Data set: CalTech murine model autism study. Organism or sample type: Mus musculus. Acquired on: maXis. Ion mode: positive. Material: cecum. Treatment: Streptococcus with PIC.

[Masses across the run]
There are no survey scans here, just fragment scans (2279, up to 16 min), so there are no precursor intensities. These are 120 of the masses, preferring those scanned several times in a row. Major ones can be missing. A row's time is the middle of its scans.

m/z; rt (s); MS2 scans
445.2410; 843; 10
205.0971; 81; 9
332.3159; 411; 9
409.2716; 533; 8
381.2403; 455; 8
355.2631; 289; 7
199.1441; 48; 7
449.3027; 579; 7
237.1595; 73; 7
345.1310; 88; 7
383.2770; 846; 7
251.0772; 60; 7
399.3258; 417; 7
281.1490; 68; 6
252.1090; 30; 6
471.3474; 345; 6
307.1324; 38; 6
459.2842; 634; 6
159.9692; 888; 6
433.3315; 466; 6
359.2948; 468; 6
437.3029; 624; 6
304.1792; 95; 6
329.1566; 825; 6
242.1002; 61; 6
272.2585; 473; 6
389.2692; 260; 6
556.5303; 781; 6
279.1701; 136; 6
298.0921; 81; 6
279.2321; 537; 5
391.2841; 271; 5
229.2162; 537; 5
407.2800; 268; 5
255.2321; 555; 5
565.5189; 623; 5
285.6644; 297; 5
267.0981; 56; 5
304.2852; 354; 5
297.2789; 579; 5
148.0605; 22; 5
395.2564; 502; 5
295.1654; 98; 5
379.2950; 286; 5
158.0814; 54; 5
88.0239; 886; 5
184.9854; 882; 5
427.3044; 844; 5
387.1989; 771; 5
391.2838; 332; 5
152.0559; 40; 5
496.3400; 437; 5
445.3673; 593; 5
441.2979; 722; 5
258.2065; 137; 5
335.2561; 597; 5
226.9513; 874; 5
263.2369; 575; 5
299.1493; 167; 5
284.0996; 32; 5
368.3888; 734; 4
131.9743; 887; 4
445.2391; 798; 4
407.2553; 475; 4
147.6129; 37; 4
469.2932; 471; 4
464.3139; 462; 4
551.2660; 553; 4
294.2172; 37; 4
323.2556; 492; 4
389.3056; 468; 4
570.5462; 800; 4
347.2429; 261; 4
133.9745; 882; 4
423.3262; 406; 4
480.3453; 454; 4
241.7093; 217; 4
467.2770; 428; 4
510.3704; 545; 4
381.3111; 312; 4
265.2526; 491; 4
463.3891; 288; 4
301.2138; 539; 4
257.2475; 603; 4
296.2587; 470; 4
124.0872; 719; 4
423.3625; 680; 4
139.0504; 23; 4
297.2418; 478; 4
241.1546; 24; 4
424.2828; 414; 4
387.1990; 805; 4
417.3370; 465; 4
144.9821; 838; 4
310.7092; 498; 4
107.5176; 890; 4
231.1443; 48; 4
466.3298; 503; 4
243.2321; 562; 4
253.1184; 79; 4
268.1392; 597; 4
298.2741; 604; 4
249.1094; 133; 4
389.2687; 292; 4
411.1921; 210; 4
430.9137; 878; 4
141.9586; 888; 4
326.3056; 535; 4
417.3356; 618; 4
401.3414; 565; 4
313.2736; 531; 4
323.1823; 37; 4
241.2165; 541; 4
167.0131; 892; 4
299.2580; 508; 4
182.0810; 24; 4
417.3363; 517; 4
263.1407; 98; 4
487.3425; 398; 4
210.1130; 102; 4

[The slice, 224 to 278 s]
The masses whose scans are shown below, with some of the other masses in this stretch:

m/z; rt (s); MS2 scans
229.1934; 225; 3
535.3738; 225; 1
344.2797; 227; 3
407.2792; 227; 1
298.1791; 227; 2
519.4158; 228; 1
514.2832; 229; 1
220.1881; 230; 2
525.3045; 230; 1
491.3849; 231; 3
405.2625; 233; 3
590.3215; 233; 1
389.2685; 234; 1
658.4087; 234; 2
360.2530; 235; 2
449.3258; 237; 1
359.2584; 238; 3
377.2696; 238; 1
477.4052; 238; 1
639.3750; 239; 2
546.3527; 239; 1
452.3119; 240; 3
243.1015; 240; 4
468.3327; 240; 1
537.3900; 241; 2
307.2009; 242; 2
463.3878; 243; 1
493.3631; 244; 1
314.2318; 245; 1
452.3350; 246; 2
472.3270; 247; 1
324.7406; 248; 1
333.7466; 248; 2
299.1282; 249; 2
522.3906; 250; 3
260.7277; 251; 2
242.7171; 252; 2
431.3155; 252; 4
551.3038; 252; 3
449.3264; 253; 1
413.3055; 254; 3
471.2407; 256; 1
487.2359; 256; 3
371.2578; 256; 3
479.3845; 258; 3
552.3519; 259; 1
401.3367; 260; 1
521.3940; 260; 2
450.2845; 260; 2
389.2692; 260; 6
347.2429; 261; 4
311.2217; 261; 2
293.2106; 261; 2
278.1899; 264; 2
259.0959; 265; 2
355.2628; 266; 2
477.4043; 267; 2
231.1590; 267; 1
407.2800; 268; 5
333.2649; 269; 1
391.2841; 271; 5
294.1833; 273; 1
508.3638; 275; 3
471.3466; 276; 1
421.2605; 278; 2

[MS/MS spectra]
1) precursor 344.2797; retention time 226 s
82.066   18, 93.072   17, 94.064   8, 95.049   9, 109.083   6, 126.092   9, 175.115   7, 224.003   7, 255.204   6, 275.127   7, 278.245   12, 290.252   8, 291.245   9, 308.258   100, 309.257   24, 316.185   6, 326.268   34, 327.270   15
The ion is C19H38NO4+.
Peak assignments:
- 82.066 = C5H8N+
- 94.064 = C6H8N+
- 95.049 = C6H7O+
- 126.092 = C7H12NO+
- 308.258 = C19H34NO2+ (loss of 2 H2O)
- 326.268 = C19H36NO3+ (loss of H2O)

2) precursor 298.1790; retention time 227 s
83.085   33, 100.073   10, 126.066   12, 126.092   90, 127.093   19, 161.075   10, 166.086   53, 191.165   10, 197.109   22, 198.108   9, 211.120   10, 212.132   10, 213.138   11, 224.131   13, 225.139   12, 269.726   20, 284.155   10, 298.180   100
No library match. Formula: undetermined. Fragments with one fitting formula: 83.085 C6H11+.

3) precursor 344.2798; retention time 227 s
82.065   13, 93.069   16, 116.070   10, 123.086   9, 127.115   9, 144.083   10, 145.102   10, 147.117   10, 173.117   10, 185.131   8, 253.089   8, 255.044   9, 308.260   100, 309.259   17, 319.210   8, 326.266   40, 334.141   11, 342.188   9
The ion is C19H38NO4+.
Peak assignments:
- 82.065 = C5H8N+
- 93.069 = C7H9+
- 116.070 = C5H10NO2+
- 145.102 = C11H13+
- 147.117 = C11H15+
- 173.117 = C9H17O3+ (loss of C10H21NO)
- 185.131 = C14H17+
- 308.260 = C19H34NO2+ (loss of 2 H2O)

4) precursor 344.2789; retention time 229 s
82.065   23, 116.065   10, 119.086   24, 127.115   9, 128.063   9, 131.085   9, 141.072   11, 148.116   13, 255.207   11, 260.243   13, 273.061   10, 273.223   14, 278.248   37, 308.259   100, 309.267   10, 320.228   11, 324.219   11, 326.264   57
The ion is C19H38NO4+.
Peak assignments:
- 82.065 = C5H8N+
- 119.086 = C9H11+
- 131.085 = C10H11+
- 273.223 = C19H29O+
- 278.248 = C18H32NO+
- 308.259 = C19H34NO2+ (loss of 2 H2O)

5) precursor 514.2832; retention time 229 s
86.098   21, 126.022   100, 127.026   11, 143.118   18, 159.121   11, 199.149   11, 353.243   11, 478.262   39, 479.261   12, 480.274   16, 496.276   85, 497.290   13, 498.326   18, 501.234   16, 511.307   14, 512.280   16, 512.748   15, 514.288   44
The ion is C26H44NO7S+. Class: Steroids and steroid derivatives.
Candidates for C26H43NO7S [M+H]+, with the chance of each:
- 18% 7-oxo-taurodeoxycholate, CC(CCC(=O)NCCS(=O)(=O)O)C1CCC2C3C(=O)CC4CC(O)CCC4(C)C3CC(O)C12C
- 82% none of these
Peak assignments:
- 86.098 = C5H12N+
- 126.022 = C2H8NO3S+
- 159.121 = C9H19S+
- 199.149 = C15H19+
- 478.262 = C26H40NO5S+ (loss of 2 H2O)
- 496.276 = C26H42NO6S+ (loss of H2O)
- 514.288 = C26H44NO7S+ (precursor)

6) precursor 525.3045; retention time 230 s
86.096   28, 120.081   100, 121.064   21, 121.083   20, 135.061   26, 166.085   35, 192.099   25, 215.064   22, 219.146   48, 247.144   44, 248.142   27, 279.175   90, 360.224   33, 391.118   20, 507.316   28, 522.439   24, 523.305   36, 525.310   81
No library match. Formula: undetermined. Fragments with one fitting formula: 120.081 C8H10N+, 86.096 C5H12N+.

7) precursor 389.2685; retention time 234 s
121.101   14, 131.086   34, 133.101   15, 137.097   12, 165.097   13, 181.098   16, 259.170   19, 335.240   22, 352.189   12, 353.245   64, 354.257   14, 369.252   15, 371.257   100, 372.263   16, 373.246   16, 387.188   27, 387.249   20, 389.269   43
The ion is C24H37O4+.
Peak assignments:
- 121.101 = C9H13+
- 131.086 = C10H11+
- 133.101 = C10H13+
- 137.097 = C9H13O+
- 259.170 = C17H23O2+ (loss of C7H14O2)
- 335.240 = C24H31O+ (loss of 3 H2O)
- 353.245 = C24H33O2+ (loss of 2 H2O)
- 371.257 = C24H35O3+ (loss of H2O)
- 389.269 = C24H37O4+ (precursor)

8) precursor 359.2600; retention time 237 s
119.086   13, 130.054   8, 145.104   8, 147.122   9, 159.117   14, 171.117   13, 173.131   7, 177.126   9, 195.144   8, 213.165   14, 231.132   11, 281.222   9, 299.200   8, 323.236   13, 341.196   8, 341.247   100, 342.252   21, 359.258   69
The ion is C23H35O3+.
Peak assignments:
- 119.086 = C9H11+
- 159.117 = C12H15+
- 171.117 = C13H15+ (loss of C10H20O3)
- 177.126 = C12H17O+ (loss of C11H18O2)
- 213.165 = C16H21+ (loss of C7H14O3)
- 299.200 = C20H27O2+ (loss of C3H8O)
- 323.236 = C23H31O+ (loss of 2 H2O)
- 341.247 = C23H33O2+ (loss of H2O)
- 359.258 = C23H35O3+ (precursor)

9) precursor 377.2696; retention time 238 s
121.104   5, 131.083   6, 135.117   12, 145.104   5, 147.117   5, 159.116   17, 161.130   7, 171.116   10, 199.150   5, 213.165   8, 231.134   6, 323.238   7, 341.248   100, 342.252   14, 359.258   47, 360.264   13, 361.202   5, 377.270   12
C23H37O4+; most likely C23H36O4 as [M+H]+. No structure assigned. Class: Steroids and steroid derivatives.
Peak assignments:
- 135.117 = C10H15+
- 147.117 = C11H15+
- 159.116 = C12H15+
- 171.116 = C13H15+
- 199.150 = C15H19+ (loss of C8H18O4)
- 213.165 = C16H21+ (loss of C7H16O4)
- 323.238 = C23H31O+ (loss of 3 H2O)
- 341.248 = C23H33O2+ (loss of 2 H2O)
- 359.258 = C23H35O3+ (loss of H2O)
- 377.270 = C23H37O4+ (precursor)

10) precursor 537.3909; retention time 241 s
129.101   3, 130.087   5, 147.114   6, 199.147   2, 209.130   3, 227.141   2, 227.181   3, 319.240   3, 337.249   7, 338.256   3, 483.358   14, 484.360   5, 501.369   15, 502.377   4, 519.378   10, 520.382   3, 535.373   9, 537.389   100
Formula C30H52N2O6, ion [M+H]+. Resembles Lys-CA (CC(CCC(=O)NC(CCCCN)C(=O)O)C1CCC2C3C(O)CC4CC(O)CCC4(C)C3CC(O)C12C) but not peak for peak; possibly an isomer.
Peak assignments:
- 129.101 = C6H13N2O+
- 130.087 = C6H12NO2+
- 147.114 = C6H15N2O2+
- 199.147 = C15H19+
- 209.130 = C11H17N2O2+
- 227.141 = C16H19O+
- 227.181 = C17H23+
- 319.240 = C19H31N2O2+
- 337.249 = C19H33N2O3+
- 483.358 = C30H47N2O3+ (loss of 3 H2O)
- 501.369 = C30H49N2O4+ (loss of 2 H2O)
- 519.378 = C30H51N2O5+ (loss of H2O)
- 537.389 = C30H53N2O6+ (precursor)

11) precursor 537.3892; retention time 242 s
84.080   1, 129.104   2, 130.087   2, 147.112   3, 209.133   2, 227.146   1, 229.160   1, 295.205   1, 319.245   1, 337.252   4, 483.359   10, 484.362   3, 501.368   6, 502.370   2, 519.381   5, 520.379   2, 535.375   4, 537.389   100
Level 3: C30H52N2O6 | [M+H]+ | Lys-CA or isomer | CC(CCC(=O)NC(CCCCN)C(=O)O)C1CCC2C3C(O)CC4CC(O)CCC4(C)C3CC(O)C12C.
Peak assignments:
- 84.080 = C5H10N+
- 129.104 = C6H13N2O+
- 130.087 = C6H12NO2+
- 147.112 = C6H15N2O2+
- 209.133 = C16H17+
- 229.160 = C16H21O+
- 295.205 = C21H27O+
- 483.359 = C30H47N2O3+ (loss of 3 H2O)
- 501.368 = C30H49N2O4+ (loss of 2 H2O)
- 519.381 = C30H51N2O5+ (loss of H2O)
- 537.389 = C30H53N2O6+ (precursor)

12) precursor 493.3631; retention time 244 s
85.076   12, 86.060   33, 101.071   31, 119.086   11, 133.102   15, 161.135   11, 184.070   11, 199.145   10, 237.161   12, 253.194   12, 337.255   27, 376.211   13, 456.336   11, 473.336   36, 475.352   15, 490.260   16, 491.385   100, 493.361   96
Ion formula probably C28H49N2O5+.

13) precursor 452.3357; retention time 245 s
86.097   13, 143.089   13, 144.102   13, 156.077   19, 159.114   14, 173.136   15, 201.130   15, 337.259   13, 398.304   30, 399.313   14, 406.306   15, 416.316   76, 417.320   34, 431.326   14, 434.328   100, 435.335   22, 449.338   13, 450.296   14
The ion is C26H46NO5+. Class: Steroids and steroid derivatives.
Peak assignments:
- 86.097 = C5H12N+
- 144.102 = C7H14NO2+
- 398.304 = C26H40NO2+ (loss of 3 H2O)
- 399.313 = C23H43O5+ (loss of C3H3N)
- 416.316 = C26H42NO3+ (loss of 2 H2O)
- 434.328 = C26H44NO4+ (loss of H2O)

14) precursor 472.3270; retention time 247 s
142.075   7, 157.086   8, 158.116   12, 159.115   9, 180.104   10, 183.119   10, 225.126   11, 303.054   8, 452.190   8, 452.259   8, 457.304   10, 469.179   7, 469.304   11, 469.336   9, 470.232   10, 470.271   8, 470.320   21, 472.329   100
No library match. Formula: undetermined.

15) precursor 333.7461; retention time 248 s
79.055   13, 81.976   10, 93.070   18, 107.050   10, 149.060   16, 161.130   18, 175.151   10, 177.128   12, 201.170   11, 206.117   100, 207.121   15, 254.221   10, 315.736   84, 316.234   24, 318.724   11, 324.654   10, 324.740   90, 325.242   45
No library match. Formula: undetermined. Mass differences fit H2O to 315.736. Fragments with one fitting formula: 107.050 C7H7O+, 93.070 C7H9+, 79.055 C6H7+.

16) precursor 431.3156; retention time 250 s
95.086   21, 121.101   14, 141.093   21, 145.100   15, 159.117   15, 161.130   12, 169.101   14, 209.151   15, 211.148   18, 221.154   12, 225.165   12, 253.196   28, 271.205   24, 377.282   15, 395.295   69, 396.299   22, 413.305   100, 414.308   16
The ion is C27H43O4+. Class: Steroids and steroid derivatives.
Peak assignments:
- 95.086 = C7H11+
- 121.101 = C9H13+
- 145.100 = C11H13+
- 159.117 = C12H15+
- 169.101 = C13H13+
- 211.148 = C16H19+
- 221.154 = C14H21O2+
- 225.165 = C17H21+
- 253.196 = C19H25+ (loss of C8H18O4)
- 271.205 = C19H27O+ (loss of C8H16O3)
- 377.282 = C27H37O+ (loss of 3 H2O)
- 395.295 = C27H39O2+ (loss of 2 H2O)
- 413.305 = C27H41O3+ (loss of H2O)

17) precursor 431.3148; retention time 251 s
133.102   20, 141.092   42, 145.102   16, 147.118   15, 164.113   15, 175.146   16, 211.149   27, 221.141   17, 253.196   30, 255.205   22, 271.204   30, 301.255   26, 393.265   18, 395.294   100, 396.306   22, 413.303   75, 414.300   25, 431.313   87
The ion is C27H43O4+.
Peak assignments:
- 133.102 = C10H13+
- 141.092 = C8H13O2+
- 145.102 = C11H13+
- 147.118 = C11H15+
- 211.149 = C16H19+
- 253.196 = C19H25+ (loss of C8H18O4)
- 271.204 = C19H27O+ (loss of C8H16O3)
- 301.255 = C21H33O+ (loss of C6H10O3)
- 395.294 = C27H39O2+ (loss of 2 H2O)
- 413.303 = C27H41O3+ (loss of H2O)
- 431.313 = C27H43O4+ (precursor)

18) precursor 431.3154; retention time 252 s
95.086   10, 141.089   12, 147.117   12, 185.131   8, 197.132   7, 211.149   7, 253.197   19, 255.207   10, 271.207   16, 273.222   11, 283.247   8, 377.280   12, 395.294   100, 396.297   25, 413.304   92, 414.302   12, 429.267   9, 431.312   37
The ion is C27H43O4+. Class: Steroids and steroid derivatives.
Peak assignments:
- 95.086 = C7H11+
- 147.117 = C11H15+
- 185.131 = C14H17+
- 197.132 = C15H17+
- 211.149 = C16H19+
- 271.207 = C19H27O+ (loss of C8H16O3)
- 273.222 = C19H29O+ (loss of C8H14O3)
- 395.294 = C27H39O2+ (loss of 2 H2O)
- 413.304 = C27H41O3+ (loss of H2O)
- 431.312 = C27H43O4+ (precursor)

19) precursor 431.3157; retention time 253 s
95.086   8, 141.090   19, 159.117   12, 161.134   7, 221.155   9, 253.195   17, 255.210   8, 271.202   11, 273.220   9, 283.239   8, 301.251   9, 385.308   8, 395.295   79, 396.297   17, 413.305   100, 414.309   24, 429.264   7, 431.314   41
The ion is C27H43O4+. Class: Steroids and steroid derivatives.
Peak assignments:
- 95.086 = C7H11+
- 141.090 = C8H13O2+
- 159.117 = C12H15+
- 161.134 = C12H17+
- 221.155 = C14H21O2+
- 253.195 = C19H25+ (loss of C8H18O4)
- 255.210 = C19H27+ (loss of C8H16O4)
- 273.220 = C19H29O+ (loss of C8H14O3)
- 301.251 = C21H33O+ (loss of C6H10O3)
- 385.308 = C26H41O2+ (loss of CH2O2)
- 395.295 = C27H39O2+ (loss of 2 H2O)
- 413.305 = C27H41O3+ (loss of H2O)
- 431.314 = C27H43O4+ (precursor)

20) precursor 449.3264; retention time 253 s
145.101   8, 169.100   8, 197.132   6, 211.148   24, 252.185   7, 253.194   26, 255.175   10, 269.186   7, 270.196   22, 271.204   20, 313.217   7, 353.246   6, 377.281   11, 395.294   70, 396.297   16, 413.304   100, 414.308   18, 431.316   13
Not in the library, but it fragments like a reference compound (CC(CCCC(C)C1CCC2C3C(O)CC4CC(O)C(O)CC4(C)C3CC(O)C12C)C(=O)O) offset by -18.0106 = -H2O. That gives C27H45O5+. The scaffold is a hypothesis.
Peak assignments:
- 145.101 = C11H13+
- 169.100 = C13H13+
- 197.132 = C15H17+
- 211.148 = C16H19+
- 271.204 = C19H27O+ (loss of C8H18O4)
- 353.246 = C24H33O2+
- 395.294 = C27H39O2+ (loss of 3 H2O)
- 413.304 = C27H41O3+ (loss of 2 H2O)
- 431.316 = C27H43O4+ (loss of H2O)

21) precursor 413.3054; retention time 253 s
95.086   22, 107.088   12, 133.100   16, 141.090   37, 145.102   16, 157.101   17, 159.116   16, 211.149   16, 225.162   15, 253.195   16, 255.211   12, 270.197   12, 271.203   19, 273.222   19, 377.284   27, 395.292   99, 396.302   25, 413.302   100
The ion is C27H41O3+. Class: Steroids and steroid derivatives.
Peak assignments:
- 95.086 = C7H11+
- 133.100 = C10H13+
- 141.090 = C8H13O2+
- 145.102 = C11H13+
- 157.101 = C12H13+
- 159.116 = C12H15+
- 211.149 = C16H19+
- 253.195 = C19H25+ (loss of C8H16O3)
- 255.211 = C19H27+ (loss of C8H14O3)
- 273.222 = C19H29O+ (loss of C8H12O2)
- 377.284 = C27H37O+ (loss of 2 H2O)
- 395.292 = C27H39O2+ (loss of H2O)
- 413.302 = C27H41O3+ (precursor)

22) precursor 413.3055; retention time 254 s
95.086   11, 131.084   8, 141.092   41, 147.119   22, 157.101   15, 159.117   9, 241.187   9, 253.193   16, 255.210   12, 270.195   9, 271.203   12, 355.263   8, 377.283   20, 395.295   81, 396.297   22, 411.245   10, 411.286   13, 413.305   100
The ion is C27H41O3+. Class: Steroids and steroid derivatives.
Peak assignments:
- 95.086 = C7H11+
- 157.101 = C12H13+
- 159.117 = C12H15+
- 255.210 = C19H27+ (loss of C8H14O3)
- 355.263 = C24H35O2+ (loss of C3H6O)
- 377.283 = C27H37O+ (loss of 2 H2O)
- 395.295 = C27H39O2+ (loss of H2O)
- 413.305 = C27H41O3+ (precursor)

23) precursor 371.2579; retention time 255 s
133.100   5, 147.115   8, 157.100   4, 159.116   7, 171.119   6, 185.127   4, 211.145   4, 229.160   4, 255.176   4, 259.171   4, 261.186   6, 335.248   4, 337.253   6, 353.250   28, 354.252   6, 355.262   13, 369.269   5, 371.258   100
The ion is C24H35O3+. Class: Steroids and steroid derivatives.
Peak assignments:
- 133.100 = C10H13+
- 157.100 = C12H13+
- 159.116 = C12H15+
- 229.160 = C16H21O+ (loss of C8H14O2)
- 255.176 = C18H23O+ (loss of C6H12O2)
- 259.171 = C17H23O2+ (loss of C7H12O)
- 261.186 = C17H25O2+ (loss of C7H10O)
- 353.250 = C24H33O2+ (loss of H2O)
- 371.258 = C24H35O3+ (precursor)

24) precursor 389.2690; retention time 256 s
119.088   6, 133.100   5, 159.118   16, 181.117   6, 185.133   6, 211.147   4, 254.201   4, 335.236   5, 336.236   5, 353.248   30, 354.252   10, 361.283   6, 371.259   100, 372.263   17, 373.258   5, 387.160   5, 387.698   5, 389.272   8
The ion is C24H37O4+. Class: Steroids and steroid derivatives.
Candidates, with the chance of each:
- 4% 3beta-Hydroxy-11-oxo-5beta-chol-8-en-24-oic Acid, CC(CCC(=O)O)C1CCC2C3=C(C(=O)CC21C)C1(C)CCC(O)CC1CC3 as [M+H]+
- 4% 3,12-Diketocholanic acid, CC(CCC(=O)O)C1CCC2C3CCC4CC(=O)CCC4(C)C3CC(=O)C12C as [M+H]+
- 3% 3beta,7alpha,12alpha-Trihydroxychol-5-en-24-oic Acid, CC(CCC(=O)O)C1CCC2C3C(O)C=C4CC(O)CCC4(C)C3CC(O)C12C as [M+H-H2O]+
- 89% none of these
Peak assignments:
- 159.118 = C12H15+
- 185.133 = C14H17+
- 211.147 = C16H19+ (loss of C8H18O4)
- 335.236 = C24H31O+ (loss of 3 H2O)
- 353.248 = C24H33O2+ (loss of 2 H2O)
- 371.259 = C24H35O3+ (loss of H2O)
- 389.272 = C24H37O4+ (precursor)

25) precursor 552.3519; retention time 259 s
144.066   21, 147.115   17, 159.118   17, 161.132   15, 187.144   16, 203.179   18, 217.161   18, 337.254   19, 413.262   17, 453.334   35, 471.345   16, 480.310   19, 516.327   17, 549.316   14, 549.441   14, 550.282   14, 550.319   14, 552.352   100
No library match. Formula: undetermined. Fragments with one fitting formula: 144.066 C6H10NO3+.

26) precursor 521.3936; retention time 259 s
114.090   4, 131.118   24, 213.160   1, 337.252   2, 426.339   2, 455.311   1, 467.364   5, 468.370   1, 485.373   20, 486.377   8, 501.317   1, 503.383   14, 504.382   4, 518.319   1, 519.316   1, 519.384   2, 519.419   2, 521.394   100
C30H53N2O5+; most likely C30H52N2O5 as [M+H]+. No structure assigned. Class: Steroids and steroid derivatives.
Peak assignments:
- 114.090 = C6H12NO+
- 131.118 = C6H15N2O+
- 213.160 = C11H21N2O2+
- 426.339 = C28H44NO2+
- 467.364 = C30H47N2O2+ (loss of 3 H2O)
- 485.373 = C30H49N2O3+ (loss of 2 H2O)
- 503.383 = C30H51N2O4+ (loss of H2O)
- 521.394 = C30H53N2O5+ (precursor)

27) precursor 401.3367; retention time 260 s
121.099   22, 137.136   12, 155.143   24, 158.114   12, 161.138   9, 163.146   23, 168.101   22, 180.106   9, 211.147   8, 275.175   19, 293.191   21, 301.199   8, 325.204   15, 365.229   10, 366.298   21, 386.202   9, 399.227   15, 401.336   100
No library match. Formula: undetermined. Mass differences fit H2O + NH3 to 366.298.

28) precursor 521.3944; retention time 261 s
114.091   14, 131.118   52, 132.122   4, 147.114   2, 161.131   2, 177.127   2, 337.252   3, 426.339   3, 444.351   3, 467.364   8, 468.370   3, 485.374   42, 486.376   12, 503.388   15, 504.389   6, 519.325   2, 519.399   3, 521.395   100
C30H53N2O5+; most likely C30H52N2O5 as [M+H]+. No structure assigned. Class: Steroids and steroid derivatives.
Peak assignments:
- 114.091 = C6H12NO+
- 131.118 = C6H15N2O+
- 426.339 = C28H44NO2+
- 444.351 = C28H46NO3+ (loss of C2H7NO2)
- 467.364 = C30H47N2O2+ (loss of 3 H2O)
- 485.374 = C30H49N2O3+ (loss of 2 H2O)
- 503.388 = C30H51N2O4+ (loss of H2O)
- 521.395 = C30H53N2O5+ (precursor)

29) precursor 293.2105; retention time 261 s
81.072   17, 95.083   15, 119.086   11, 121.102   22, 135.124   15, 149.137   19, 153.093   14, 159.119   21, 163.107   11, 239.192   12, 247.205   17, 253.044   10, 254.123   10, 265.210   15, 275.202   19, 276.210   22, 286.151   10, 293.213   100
The ion is C18H29O3+.

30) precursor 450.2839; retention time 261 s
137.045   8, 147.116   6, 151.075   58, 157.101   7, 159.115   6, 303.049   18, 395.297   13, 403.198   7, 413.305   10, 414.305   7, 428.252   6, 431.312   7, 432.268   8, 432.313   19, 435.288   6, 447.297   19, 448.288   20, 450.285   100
Ion formula probably C25H40NO6+.

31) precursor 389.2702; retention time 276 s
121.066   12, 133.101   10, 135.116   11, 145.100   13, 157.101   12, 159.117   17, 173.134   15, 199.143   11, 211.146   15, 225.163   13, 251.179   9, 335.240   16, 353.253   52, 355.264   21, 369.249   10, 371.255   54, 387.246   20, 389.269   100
The ion is C24H37O4+.

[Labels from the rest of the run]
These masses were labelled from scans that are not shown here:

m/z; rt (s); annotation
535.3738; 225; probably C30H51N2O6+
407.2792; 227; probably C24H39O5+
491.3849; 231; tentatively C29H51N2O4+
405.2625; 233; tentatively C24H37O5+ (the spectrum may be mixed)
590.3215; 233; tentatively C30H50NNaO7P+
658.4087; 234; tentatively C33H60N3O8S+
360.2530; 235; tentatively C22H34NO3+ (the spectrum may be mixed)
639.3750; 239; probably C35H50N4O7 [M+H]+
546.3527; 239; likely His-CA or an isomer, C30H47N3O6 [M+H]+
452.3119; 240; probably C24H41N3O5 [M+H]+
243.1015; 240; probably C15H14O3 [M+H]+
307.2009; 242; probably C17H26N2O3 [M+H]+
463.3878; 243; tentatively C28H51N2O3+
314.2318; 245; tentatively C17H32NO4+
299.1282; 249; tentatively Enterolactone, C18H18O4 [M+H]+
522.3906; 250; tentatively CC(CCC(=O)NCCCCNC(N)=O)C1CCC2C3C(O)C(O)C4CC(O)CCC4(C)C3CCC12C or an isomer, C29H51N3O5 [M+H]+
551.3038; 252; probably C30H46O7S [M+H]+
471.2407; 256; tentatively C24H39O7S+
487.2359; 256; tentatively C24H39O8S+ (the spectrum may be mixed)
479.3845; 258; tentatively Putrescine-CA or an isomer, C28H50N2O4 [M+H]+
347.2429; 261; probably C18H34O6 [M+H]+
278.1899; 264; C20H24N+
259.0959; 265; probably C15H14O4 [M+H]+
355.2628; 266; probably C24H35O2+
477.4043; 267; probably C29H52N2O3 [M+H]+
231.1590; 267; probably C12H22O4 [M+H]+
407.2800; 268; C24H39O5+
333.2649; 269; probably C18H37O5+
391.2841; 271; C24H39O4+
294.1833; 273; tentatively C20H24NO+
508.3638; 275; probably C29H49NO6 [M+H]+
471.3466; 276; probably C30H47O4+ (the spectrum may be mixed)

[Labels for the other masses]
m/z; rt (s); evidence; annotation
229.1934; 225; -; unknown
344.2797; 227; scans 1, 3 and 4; C19H38NO4+
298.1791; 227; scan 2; unknown
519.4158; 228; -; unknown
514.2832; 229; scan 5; C26H44NO7S+
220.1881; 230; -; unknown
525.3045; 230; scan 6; unknown
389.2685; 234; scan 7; C24H37O4+
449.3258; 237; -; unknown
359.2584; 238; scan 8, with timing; probably [M+H-H2O]+ of the molecule that gives 377.2696 (C23H36O4)
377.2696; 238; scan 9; probably C23H36O4 [M+H]+
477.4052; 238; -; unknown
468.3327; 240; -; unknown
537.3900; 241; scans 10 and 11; tentatively Lys-CA or an isomer, C30H52N2O6 [M+H]+
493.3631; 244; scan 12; tentatively C28H49N2O5+
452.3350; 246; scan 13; C26H46NO5+
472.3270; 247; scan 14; unknown
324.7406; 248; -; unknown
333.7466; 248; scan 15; unknown
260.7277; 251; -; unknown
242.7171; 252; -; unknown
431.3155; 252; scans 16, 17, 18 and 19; C27H43O4+
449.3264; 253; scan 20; C27H45O5+
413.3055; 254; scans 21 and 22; C27H41O3+
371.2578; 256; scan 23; C24H35O3+
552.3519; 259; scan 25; unknown
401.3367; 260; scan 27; unknown
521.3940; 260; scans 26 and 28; probably C30H52N2O5 [M+H]+
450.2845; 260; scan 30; tentatively C25H40NO6+
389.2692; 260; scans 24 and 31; C24H37O4+
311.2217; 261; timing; probably [M+H-2H2O]+ of the molecule that gives 347.2429 (C18H34O6)
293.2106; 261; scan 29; probably C18H29O3+
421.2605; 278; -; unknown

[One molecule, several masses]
- At 238 s, 2 masses probably come from one molecule, C23H36O4: 377.2696 [M+H]+ and 359.2584 [M+H-H2O]+.
- At 261 s, 2 masses probably come from one molecule, C18H34O6: 347.2429 [M+H]+ and 311.2217 [M+H-2H2O]+.